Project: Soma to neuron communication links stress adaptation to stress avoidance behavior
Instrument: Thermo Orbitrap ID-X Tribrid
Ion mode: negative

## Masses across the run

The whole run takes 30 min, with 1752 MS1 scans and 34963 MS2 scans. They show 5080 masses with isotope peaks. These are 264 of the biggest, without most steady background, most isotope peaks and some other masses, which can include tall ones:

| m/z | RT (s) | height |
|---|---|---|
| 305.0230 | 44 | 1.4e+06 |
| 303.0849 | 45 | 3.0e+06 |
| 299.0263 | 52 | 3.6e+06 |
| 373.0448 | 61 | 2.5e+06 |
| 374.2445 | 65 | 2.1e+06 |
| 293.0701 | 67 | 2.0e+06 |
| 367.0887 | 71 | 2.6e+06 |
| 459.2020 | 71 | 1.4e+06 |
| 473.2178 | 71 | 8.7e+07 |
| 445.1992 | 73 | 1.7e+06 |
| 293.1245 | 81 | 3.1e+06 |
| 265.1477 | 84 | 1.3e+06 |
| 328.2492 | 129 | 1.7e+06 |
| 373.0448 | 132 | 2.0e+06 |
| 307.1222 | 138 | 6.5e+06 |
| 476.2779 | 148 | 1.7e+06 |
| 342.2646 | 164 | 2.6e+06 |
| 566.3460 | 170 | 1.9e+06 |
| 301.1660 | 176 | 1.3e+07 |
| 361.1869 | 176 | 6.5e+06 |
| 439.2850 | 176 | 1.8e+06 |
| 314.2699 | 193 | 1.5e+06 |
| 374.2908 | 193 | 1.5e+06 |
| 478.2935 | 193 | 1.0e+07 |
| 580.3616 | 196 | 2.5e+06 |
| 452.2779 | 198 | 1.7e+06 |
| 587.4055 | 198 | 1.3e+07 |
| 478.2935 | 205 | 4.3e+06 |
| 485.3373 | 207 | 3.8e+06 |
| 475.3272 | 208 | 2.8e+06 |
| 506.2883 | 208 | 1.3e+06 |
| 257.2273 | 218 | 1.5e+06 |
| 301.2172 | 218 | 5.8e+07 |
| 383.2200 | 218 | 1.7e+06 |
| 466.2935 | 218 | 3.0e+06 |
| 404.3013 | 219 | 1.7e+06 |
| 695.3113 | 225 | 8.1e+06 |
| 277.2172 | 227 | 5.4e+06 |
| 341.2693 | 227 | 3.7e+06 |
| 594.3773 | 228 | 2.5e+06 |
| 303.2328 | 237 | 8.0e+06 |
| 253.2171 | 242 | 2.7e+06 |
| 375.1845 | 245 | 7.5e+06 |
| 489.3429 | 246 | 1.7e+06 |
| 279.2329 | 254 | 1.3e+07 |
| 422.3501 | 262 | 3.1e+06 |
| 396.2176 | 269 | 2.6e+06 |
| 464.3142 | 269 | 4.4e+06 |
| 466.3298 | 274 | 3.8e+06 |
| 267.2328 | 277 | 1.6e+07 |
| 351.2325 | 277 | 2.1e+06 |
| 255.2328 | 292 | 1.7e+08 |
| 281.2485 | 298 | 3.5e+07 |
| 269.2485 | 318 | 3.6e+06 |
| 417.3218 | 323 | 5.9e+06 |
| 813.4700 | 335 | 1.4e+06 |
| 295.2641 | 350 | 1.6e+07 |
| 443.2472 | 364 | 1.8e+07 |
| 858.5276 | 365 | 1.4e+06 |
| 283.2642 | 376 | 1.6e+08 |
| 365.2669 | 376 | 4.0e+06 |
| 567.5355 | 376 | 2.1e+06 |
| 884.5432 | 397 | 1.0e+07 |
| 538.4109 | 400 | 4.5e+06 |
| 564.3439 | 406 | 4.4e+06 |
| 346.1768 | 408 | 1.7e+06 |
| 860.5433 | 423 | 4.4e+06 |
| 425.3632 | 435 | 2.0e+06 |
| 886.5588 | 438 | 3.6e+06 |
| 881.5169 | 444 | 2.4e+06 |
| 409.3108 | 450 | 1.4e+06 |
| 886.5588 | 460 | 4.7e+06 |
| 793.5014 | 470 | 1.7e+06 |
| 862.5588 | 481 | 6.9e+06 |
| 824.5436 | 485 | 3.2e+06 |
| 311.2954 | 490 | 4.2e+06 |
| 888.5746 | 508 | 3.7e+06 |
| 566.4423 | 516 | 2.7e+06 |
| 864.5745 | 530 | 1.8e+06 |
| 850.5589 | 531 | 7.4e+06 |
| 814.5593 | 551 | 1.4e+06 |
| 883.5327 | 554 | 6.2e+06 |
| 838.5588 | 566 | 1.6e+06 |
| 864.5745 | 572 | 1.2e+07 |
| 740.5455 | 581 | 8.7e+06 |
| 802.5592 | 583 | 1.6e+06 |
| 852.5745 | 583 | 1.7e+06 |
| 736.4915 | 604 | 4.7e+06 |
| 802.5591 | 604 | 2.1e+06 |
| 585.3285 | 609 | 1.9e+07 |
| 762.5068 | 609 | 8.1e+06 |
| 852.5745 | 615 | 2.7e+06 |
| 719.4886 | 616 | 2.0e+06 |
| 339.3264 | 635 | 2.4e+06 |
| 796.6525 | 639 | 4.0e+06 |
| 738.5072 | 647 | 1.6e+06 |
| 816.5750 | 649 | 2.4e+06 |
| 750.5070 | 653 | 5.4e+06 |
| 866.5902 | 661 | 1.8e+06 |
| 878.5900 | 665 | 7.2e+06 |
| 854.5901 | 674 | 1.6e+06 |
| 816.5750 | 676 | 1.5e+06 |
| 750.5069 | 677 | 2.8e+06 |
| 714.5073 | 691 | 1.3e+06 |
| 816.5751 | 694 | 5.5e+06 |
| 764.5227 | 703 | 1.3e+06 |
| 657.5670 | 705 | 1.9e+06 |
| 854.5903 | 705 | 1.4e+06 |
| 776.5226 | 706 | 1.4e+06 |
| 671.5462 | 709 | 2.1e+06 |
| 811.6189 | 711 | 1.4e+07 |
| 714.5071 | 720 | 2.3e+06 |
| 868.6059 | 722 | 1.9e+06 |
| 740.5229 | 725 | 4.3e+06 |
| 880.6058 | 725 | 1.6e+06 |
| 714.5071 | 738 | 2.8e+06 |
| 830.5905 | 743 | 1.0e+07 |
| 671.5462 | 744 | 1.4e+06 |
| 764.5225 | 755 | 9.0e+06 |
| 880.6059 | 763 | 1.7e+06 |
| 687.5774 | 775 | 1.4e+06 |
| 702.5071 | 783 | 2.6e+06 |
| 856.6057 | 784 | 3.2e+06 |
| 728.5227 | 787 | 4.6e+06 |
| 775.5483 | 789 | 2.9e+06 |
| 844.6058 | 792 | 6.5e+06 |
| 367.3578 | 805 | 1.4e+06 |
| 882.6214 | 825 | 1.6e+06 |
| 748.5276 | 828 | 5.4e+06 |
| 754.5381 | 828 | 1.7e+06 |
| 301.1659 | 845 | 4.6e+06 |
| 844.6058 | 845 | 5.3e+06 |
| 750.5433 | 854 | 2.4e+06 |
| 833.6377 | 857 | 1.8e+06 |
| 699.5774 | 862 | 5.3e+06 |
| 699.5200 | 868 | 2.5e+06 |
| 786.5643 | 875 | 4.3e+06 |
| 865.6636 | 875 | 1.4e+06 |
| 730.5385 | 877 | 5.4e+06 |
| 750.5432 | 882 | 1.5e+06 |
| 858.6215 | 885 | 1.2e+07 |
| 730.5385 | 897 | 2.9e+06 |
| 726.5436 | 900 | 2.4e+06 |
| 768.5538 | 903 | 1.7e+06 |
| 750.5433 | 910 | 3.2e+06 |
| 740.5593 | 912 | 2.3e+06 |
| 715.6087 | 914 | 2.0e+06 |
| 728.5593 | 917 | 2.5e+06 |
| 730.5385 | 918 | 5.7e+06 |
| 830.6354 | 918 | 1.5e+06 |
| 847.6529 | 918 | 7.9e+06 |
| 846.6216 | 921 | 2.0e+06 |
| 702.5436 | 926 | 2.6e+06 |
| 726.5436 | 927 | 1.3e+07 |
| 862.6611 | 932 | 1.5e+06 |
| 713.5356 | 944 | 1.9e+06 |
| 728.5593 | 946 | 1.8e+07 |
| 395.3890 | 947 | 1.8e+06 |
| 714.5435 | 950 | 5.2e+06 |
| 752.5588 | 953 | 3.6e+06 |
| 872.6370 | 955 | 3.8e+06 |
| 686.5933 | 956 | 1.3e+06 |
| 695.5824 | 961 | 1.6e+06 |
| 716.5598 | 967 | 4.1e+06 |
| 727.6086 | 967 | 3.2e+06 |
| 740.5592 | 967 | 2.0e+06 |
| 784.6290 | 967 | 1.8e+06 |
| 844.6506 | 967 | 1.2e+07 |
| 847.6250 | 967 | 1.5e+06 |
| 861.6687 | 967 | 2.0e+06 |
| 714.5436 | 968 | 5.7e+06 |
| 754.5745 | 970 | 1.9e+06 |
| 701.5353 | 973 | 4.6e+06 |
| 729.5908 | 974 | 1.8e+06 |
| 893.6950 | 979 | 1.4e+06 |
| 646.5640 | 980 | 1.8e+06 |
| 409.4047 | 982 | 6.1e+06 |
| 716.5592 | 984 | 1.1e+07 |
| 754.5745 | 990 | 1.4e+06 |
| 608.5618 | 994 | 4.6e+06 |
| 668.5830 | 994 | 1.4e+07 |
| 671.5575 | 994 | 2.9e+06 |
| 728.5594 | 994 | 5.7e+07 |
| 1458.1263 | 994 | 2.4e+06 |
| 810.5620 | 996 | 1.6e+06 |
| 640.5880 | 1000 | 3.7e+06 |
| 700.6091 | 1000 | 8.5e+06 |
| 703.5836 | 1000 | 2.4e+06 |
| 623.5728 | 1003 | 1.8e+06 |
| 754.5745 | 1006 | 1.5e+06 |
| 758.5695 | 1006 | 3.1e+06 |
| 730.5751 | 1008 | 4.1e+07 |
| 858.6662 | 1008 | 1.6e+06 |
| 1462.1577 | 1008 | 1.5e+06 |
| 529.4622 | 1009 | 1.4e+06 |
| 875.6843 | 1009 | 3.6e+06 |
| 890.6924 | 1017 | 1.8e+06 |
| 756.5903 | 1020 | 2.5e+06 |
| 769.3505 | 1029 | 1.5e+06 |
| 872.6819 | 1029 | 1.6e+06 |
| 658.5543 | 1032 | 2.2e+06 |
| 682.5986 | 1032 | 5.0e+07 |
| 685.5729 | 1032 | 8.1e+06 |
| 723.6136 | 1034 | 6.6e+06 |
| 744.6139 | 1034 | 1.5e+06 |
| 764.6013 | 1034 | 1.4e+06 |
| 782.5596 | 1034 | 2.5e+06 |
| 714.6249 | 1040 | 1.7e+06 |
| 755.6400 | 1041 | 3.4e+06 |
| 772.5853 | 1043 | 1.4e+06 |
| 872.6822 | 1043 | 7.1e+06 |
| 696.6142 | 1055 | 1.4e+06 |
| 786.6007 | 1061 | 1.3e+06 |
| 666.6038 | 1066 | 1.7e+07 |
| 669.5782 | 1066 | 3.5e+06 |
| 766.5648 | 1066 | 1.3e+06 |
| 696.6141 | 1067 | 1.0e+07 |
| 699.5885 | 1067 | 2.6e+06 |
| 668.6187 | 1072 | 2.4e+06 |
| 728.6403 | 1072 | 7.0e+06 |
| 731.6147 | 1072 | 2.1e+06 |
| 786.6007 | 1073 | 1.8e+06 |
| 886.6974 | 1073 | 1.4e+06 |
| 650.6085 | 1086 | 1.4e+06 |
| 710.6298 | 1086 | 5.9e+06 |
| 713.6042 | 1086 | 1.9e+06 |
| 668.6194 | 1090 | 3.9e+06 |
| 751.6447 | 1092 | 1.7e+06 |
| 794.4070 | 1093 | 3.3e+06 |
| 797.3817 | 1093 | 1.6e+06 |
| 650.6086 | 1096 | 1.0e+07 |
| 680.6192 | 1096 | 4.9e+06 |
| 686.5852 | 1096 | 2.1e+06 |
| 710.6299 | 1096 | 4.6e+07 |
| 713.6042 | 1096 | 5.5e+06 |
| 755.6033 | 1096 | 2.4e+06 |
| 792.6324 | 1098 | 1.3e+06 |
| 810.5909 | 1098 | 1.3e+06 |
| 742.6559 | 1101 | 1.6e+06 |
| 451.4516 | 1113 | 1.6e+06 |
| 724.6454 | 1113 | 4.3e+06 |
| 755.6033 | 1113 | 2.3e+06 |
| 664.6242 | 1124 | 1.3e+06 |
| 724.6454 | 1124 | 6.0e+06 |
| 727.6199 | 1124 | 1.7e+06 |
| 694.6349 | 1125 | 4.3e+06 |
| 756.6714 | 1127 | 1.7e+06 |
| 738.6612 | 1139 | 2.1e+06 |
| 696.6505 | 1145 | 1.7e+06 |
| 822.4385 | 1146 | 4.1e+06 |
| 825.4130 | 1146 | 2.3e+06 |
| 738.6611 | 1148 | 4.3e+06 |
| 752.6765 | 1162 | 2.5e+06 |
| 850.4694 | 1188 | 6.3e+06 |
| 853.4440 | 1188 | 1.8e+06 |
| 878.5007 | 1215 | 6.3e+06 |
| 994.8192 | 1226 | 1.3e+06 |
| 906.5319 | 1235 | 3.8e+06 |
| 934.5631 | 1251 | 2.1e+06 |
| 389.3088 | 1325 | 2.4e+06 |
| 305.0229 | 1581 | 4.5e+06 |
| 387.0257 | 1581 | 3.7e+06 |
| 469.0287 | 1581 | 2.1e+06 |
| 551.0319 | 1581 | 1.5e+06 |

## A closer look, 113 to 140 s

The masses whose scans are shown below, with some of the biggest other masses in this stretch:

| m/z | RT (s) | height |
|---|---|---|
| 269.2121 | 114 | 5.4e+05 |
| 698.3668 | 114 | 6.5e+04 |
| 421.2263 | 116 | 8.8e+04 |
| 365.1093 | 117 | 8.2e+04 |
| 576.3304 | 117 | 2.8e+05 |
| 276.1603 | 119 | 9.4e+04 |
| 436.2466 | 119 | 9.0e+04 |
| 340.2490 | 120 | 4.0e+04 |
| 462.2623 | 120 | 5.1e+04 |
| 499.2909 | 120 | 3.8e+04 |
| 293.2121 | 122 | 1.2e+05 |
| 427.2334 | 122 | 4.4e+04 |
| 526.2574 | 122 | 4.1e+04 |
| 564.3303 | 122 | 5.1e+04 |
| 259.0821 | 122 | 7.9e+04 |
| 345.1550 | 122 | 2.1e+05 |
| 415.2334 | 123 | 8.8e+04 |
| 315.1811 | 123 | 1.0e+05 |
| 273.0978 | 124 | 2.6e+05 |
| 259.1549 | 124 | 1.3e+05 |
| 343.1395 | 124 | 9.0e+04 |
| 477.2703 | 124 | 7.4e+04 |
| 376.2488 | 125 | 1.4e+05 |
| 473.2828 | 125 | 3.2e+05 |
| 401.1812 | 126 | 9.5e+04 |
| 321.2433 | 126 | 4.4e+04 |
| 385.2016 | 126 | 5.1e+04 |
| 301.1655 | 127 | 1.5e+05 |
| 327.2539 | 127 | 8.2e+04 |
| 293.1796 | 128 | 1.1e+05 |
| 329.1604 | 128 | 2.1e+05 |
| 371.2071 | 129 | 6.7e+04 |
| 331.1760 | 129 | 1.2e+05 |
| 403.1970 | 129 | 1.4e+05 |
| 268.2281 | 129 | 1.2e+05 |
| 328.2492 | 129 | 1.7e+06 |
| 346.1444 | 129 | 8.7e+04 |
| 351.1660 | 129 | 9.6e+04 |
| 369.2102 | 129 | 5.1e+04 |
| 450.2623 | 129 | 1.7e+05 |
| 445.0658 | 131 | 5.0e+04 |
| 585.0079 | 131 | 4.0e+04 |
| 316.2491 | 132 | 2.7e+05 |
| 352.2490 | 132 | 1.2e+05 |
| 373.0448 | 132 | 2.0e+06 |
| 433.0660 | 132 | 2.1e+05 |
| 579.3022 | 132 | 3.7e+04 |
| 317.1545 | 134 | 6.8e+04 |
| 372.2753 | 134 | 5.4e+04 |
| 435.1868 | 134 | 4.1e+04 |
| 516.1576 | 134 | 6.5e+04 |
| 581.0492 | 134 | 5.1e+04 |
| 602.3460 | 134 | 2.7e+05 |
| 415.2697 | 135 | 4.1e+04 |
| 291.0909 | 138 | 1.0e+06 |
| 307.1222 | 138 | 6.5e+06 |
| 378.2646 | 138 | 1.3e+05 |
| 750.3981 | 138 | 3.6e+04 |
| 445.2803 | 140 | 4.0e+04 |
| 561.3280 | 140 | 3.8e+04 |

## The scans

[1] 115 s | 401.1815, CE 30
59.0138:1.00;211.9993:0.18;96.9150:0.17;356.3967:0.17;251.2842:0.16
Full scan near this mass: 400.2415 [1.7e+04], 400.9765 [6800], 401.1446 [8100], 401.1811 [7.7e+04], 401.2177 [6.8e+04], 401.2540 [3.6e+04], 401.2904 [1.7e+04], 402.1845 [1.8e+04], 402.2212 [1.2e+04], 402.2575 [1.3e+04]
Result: The ion is C19H29O9-. A better scan would help confirm this. Confidence 0.97. The spectrum may be mixed.
Assigned peaks: 59.0138 = C2H3O2-

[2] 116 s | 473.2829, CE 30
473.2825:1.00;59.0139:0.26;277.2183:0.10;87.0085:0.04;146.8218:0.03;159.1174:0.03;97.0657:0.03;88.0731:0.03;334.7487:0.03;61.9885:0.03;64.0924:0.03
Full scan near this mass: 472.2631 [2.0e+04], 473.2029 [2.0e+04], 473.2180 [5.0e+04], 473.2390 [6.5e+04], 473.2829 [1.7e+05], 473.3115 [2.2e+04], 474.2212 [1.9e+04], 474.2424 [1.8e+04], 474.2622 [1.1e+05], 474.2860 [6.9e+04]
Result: Not annotated.

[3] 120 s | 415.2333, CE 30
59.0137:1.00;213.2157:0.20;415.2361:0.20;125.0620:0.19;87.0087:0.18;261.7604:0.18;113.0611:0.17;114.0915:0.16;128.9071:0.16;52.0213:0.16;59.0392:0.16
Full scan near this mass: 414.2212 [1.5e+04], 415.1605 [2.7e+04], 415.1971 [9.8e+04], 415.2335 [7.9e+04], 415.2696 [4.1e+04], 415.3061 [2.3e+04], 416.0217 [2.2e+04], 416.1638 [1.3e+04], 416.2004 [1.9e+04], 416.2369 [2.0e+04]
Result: The ion is C21H35O8-. A better scan would help confirm this. Confidence 0.90. The spectrum may be mixed.
Assigned peaks: 59.0137 = C2H3O2- | 87.0087 = C3H3O3- | 113.0611 = C6H9O2- | 415.2361 = precursor

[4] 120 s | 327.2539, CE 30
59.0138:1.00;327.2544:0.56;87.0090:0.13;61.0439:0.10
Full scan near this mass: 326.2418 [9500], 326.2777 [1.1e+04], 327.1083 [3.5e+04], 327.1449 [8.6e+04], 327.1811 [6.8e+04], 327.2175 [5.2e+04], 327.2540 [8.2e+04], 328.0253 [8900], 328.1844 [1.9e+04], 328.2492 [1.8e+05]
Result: The ion is C19H35O4-. Confidence 0.92.
Assigned peaks: 59.0138 = C2H3O2- | 87.0090 = C3H3O3- | 327.2544 = precursor

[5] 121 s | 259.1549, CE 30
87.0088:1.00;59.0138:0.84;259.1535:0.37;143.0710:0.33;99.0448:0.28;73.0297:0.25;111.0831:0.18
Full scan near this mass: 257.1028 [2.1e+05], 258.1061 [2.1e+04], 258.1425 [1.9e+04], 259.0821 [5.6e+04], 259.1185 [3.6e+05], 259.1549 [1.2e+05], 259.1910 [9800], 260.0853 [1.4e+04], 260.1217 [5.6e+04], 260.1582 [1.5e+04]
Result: The ion is C13H23O5-. Confidence 1.00.
Assigned peaks: 59.0138 = C2H3O2- | 73.0297 = C3H5O2- | 87.0088 = C3H3O3- | 99.0448 = C5H7O2- | 143.0710 = C7H11O3- | 259.1535 = precursor

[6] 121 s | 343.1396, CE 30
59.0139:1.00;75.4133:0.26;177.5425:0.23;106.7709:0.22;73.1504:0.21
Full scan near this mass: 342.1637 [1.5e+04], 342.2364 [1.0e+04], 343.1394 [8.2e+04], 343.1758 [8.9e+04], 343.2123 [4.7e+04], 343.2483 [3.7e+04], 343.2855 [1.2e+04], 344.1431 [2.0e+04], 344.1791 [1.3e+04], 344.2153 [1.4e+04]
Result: The ion is C16H23O8-. A better scan would help confirm this. Confidence 0.95. The spectrum may be mixed.
Assigned peaks: 59.0139 = C2H3O2-

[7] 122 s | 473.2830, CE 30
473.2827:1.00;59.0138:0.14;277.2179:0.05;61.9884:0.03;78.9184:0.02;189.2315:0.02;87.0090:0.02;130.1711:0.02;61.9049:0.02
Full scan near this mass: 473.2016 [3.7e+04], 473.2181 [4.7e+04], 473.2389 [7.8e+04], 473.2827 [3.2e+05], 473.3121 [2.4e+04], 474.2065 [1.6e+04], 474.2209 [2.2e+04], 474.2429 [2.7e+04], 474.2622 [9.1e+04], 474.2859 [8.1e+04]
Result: Tentative formulas, best first: C27H41N2O3S- 0.13.

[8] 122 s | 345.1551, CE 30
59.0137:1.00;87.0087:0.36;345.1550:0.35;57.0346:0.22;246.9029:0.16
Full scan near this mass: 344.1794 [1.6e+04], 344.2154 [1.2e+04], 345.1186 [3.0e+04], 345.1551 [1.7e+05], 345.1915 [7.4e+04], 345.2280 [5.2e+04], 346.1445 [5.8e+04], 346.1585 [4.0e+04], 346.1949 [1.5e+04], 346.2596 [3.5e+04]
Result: The ion is C16H25O8-. Confidence 0.92.
Assigned peaks: 57.0346 = C3H5O- | 59.0137 = C2H3O2- | 87.0087 = C3H3O3- | 345.1550 = precursor

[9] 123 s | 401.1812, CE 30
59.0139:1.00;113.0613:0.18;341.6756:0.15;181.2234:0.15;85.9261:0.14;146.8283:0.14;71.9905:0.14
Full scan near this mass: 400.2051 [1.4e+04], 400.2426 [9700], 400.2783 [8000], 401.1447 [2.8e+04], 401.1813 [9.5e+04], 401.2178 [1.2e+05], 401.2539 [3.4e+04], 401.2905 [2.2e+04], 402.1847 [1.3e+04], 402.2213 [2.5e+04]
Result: Best ion formula, uncertain: C19H29O9-. Confidence 0.59. The spectrum may be mixed.
Assigned peaks: 59.0139 = C2H3O2- | 113.0613 = C6H9O2-

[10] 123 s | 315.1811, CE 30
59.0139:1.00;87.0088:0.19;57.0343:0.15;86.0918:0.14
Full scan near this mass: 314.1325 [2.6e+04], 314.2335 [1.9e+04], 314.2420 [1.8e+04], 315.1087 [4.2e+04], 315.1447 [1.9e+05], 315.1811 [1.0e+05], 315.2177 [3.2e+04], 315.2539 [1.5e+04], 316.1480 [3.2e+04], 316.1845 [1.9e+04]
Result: The ion is C16H27O6-. Confidence 0.99.
Assigned peaks: 57.0343 = C3H5O- | 59.0139 = C2H3O2- | 87.0088 = C3H3O3-

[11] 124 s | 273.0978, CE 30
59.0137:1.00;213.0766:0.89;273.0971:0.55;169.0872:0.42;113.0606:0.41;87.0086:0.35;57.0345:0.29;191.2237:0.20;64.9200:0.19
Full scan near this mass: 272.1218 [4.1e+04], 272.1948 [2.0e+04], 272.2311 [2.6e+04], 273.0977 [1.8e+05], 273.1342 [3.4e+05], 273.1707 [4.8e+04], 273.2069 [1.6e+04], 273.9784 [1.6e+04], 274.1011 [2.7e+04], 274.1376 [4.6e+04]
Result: The ion is C12H17O7-. Confidence 0.99.
Assigned peaks: 57.0345 = C3H5O- | 59.0137 = C2H3O2- | 87.0086 = C3H3O3- | 113.0606 = C6H9O2- | 169.0872 = C9H13O3- | 213.0766 = C10H13O5- loss of C2H4O2 | 273.0971 = precursor

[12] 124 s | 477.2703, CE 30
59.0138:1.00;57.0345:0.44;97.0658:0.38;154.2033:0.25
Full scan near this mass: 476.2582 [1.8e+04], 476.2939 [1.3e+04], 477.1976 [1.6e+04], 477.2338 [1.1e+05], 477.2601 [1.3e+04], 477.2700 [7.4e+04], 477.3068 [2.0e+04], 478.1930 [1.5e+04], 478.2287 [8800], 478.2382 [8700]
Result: The ion is C23H41O10-. This ion alone may not settle the call. Confidence 0.90.
Assigned peaks: 57.0345 = C3H5O- | 59.0138 = C2H3O2- | 97.0658 = C6H9O-

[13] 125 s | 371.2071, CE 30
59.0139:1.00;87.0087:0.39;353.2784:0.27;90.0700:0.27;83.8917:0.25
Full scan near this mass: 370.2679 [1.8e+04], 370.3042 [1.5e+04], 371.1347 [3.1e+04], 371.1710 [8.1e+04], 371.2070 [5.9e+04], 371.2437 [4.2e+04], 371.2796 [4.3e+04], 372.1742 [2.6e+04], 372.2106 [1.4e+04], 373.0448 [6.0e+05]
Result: The ion is C19H31O7-. Confidence 0.96.
Assigned peaks: 59.0139 = C2H3O2- | 87.0087 = C3H3O3-

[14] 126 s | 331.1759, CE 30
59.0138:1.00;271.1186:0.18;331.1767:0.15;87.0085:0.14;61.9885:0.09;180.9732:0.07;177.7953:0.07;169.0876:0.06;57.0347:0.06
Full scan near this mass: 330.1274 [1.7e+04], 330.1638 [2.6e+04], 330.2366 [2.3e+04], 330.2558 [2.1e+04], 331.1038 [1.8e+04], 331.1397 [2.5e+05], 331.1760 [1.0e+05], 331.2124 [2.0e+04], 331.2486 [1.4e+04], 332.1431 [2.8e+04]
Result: The ion is C16H27O7-. Confidence 0.98.
Assigned peaks: 57.0347 = C3H5O- | 59.0138 = C2H3O2- | 87.0085 = C3H3O3- | 169.0876 = C9H13O3- | 271.1186 = C13H19O6- loss of C3H8O | 331.1767 = precursor

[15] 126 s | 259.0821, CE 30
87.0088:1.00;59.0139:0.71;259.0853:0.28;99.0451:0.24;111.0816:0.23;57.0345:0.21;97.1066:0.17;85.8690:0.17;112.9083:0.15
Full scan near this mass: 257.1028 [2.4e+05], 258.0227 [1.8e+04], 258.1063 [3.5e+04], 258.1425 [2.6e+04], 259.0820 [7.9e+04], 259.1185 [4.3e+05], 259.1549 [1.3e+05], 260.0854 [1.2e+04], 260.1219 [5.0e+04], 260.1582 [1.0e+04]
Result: The ion is C11H15O7-. Confidence 0.99.
Assigned peaks: 57.0345 = C3H5O- | 59.0139 = C2H3O2- | 87.0088 = C3H3O3- | 99.0451 = C5H7O2- | 111.0816 = C7H11O- | 259.0853 = precursor

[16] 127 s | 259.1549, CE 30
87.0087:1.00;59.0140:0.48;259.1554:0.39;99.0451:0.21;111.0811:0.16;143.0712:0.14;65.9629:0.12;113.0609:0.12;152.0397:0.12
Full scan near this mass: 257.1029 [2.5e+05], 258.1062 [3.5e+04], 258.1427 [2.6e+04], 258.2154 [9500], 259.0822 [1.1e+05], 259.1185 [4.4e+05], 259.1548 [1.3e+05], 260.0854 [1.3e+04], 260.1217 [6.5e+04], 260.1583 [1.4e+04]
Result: The ion is C13H23O5-. Confidence 1.00.
Assigned peaks: 59.0140 = C2H3O2- | 87.0087 = C3H3O3- | 99.0451 = C5H7O2- | 111.0811 = C7H11O- | 113.0609 = C6H9O2- | 143.0712 = C7H11O3- | 259.1554 = precursor

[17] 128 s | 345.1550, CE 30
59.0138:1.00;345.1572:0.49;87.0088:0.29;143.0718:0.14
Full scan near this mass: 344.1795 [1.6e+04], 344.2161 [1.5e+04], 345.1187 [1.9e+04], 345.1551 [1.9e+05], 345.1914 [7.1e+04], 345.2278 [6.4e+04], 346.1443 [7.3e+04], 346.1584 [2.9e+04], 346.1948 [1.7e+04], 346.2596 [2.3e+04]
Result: The ion is C16H25O8-. Confidence 0.98.
Assigned peaks: 59.0138 = C2H3O2- | 87.0088 = C3H3O3- | 143.0718 = C7H11O3- | 345.1572 = precursor

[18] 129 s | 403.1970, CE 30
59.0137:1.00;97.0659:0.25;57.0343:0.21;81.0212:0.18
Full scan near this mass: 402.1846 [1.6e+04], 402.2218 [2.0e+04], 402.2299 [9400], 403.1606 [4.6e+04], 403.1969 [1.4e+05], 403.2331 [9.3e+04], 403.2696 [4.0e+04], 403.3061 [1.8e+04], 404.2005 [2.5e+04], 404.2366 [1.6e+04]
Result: The ion is C19H31O9-. Confidence 0.90.
Assigned peaks: 57.0343 = C3H5O- | 59.0137 = C2H3O2- | 97.0659 = C6H9O-

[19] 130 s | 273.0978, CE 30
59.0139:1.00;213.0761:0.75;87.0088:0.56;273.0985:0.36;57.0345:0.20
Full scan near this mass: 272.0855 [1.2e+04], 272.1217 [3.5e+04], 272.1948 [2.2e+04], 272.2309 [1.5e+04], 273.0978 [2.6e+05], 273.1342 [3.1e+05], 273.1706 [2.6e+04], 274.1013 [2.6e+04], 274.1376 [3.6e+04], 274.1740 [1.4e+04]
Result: The ion is C12H17O7-. Confidence 0.99.
Assigned peaks: 57.0345 = C3H5O- | 59.0139 = C2H3O2- | 87.0088 = C3H3O3- | 213.0761 = C10H13O5- loss of C2H4O2 | 273.0985 = precursor

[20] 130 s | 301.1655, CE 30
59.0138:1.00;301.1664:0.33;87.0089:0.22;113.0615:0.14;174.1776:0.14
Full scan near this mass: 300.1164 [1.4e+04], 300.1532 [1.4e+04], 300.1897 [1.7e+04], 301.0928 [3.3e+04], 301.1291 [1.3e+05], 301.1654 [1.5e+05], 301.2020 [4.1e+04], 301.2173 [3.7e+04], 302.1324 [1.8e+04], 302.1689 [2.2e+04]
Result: The ion is C15H25O6-. Confidence 0.98.
Assigned peaks: 59.0138 = C2H3O2- | 87.0089 = C3H3O3- | 113.0615 = C6H9O2- | 301.1664 = precursor

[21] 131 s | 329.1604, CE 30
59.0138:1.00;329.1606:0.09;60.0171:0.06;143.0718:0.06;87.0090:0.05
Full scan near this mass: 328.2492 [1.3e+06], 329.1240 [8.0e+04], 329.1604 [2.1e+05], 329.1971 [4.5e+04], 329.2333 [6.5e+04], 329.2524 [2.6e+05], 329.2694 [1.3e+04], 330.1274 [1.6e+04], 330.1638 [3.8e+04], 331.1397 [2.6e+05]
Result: The ion is C16H25O7-. This ion alone may not settle the call. Confidence 0.94.
Assigned peaks: 59.0138 = C2H3O2- | 87.0090 = C3H3O3- | 143.0718 = C7H11O3- | 329.1606 = precursor

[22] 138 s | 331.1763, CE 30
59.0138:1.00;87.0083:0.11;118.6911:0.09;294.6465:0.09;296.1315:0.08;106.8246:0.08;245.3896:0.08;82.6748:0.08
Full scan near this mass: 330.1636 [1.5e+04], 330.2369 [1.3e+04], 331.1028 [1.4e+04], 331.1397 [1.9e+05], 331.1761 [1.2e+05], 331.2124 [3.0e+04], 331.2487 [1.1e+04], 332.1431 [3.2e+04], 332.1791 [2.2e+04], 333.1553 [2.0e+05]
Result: The ion is C16H27O7-. A better scan would help confirm this. Confidence 0.95. The spectrum may be mixed.
Assigned peaks: 59.0138 = C2H3O2- | 87.0083 = C3H3O3-

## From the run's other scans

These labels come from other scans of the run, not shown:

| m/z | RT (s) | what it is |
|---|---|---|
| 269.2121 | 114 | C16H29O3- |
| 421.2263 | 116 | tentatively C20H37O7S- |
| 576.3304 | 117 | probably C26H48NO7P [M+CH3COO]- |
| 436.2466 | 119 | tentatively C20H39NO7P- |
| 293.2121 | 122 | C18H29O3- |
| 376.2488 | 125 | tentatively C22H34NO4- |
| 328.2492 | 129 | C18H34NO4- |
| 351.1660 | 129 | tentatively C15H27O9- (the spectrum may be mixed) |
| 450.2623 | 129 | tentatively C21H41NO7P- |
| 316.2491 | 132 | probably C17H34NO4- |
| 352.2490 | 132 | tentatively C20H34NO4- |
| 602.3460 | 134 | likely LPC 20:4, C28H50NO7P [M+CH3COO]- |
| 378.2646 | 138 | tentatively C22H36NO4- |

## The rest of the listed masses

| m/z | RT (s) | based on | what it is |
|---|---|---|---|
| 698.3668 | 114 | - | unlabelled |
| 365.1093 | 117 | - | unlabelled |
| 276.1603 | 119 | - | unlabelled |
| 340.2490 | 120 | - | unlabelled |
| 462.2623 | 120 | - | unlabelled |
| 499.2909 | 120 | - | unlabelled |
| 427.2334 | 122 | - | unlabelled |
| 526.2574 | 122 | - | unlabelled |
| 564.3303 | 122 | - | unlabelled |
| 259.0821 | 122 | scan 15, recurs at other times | C11H15O7- (perhaps background, or a peak's tail) |
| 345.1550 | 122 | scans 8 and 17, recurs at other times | C16H25O8- (perhaps background, or a peak's tail) |
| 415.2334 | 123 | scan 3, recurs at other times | probably C21H35O8- (the spectrum may be mixed) (perhaps background, or a peak's tail) |
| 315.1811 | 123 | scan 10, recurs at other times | C16H27O6- (perhaps background, or a peak's tail) |
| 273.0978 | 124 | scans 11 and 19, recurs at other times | C12H17O7- (perhaps background, or a peak's tail) |
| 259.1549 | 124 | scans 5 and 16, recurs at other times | C13H23O5- (perhaps background, or a peak's tail) |
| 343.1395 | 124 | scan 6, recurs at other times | probably C16H23O8- (the spectrum may be mixed) (perhaps background, or a peak's tail) |
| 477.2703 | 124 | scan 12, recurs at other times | probably C23H41O10- (perhaps background, or a peak's tail) |
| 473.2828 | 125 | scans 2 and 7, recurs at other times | unlabelled (perhaps background, or a peak's tail) |
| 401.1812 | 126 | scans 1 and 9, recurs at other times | probably C19H29O9- (the spectrum may be mixed) (perhaps background, or a peak's tail) |
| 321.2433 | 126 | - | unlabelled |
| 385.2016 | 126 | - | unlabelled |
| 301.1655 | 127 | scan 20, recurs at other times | C15H25O6- (perhaps background, or a peak's tail) |
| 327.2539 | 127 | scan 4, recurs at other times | C19H35O4- (perhaps background, or a peak's tail) |
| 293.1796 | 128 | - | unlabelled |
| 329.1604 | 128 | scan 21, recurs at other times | probably C16H25O7- (perhaps background, or a peak's tail) |
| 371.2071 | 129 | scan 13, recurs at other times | C19H31O7- (perhaps background, or a peak's tail) |
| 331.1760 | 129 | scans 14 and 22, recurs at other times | C16H27O7- (perhaps background, or a peak's tail) |
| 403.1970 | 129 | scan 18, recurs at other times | C19H31O9- (perhaps background, or a peak's tail) |
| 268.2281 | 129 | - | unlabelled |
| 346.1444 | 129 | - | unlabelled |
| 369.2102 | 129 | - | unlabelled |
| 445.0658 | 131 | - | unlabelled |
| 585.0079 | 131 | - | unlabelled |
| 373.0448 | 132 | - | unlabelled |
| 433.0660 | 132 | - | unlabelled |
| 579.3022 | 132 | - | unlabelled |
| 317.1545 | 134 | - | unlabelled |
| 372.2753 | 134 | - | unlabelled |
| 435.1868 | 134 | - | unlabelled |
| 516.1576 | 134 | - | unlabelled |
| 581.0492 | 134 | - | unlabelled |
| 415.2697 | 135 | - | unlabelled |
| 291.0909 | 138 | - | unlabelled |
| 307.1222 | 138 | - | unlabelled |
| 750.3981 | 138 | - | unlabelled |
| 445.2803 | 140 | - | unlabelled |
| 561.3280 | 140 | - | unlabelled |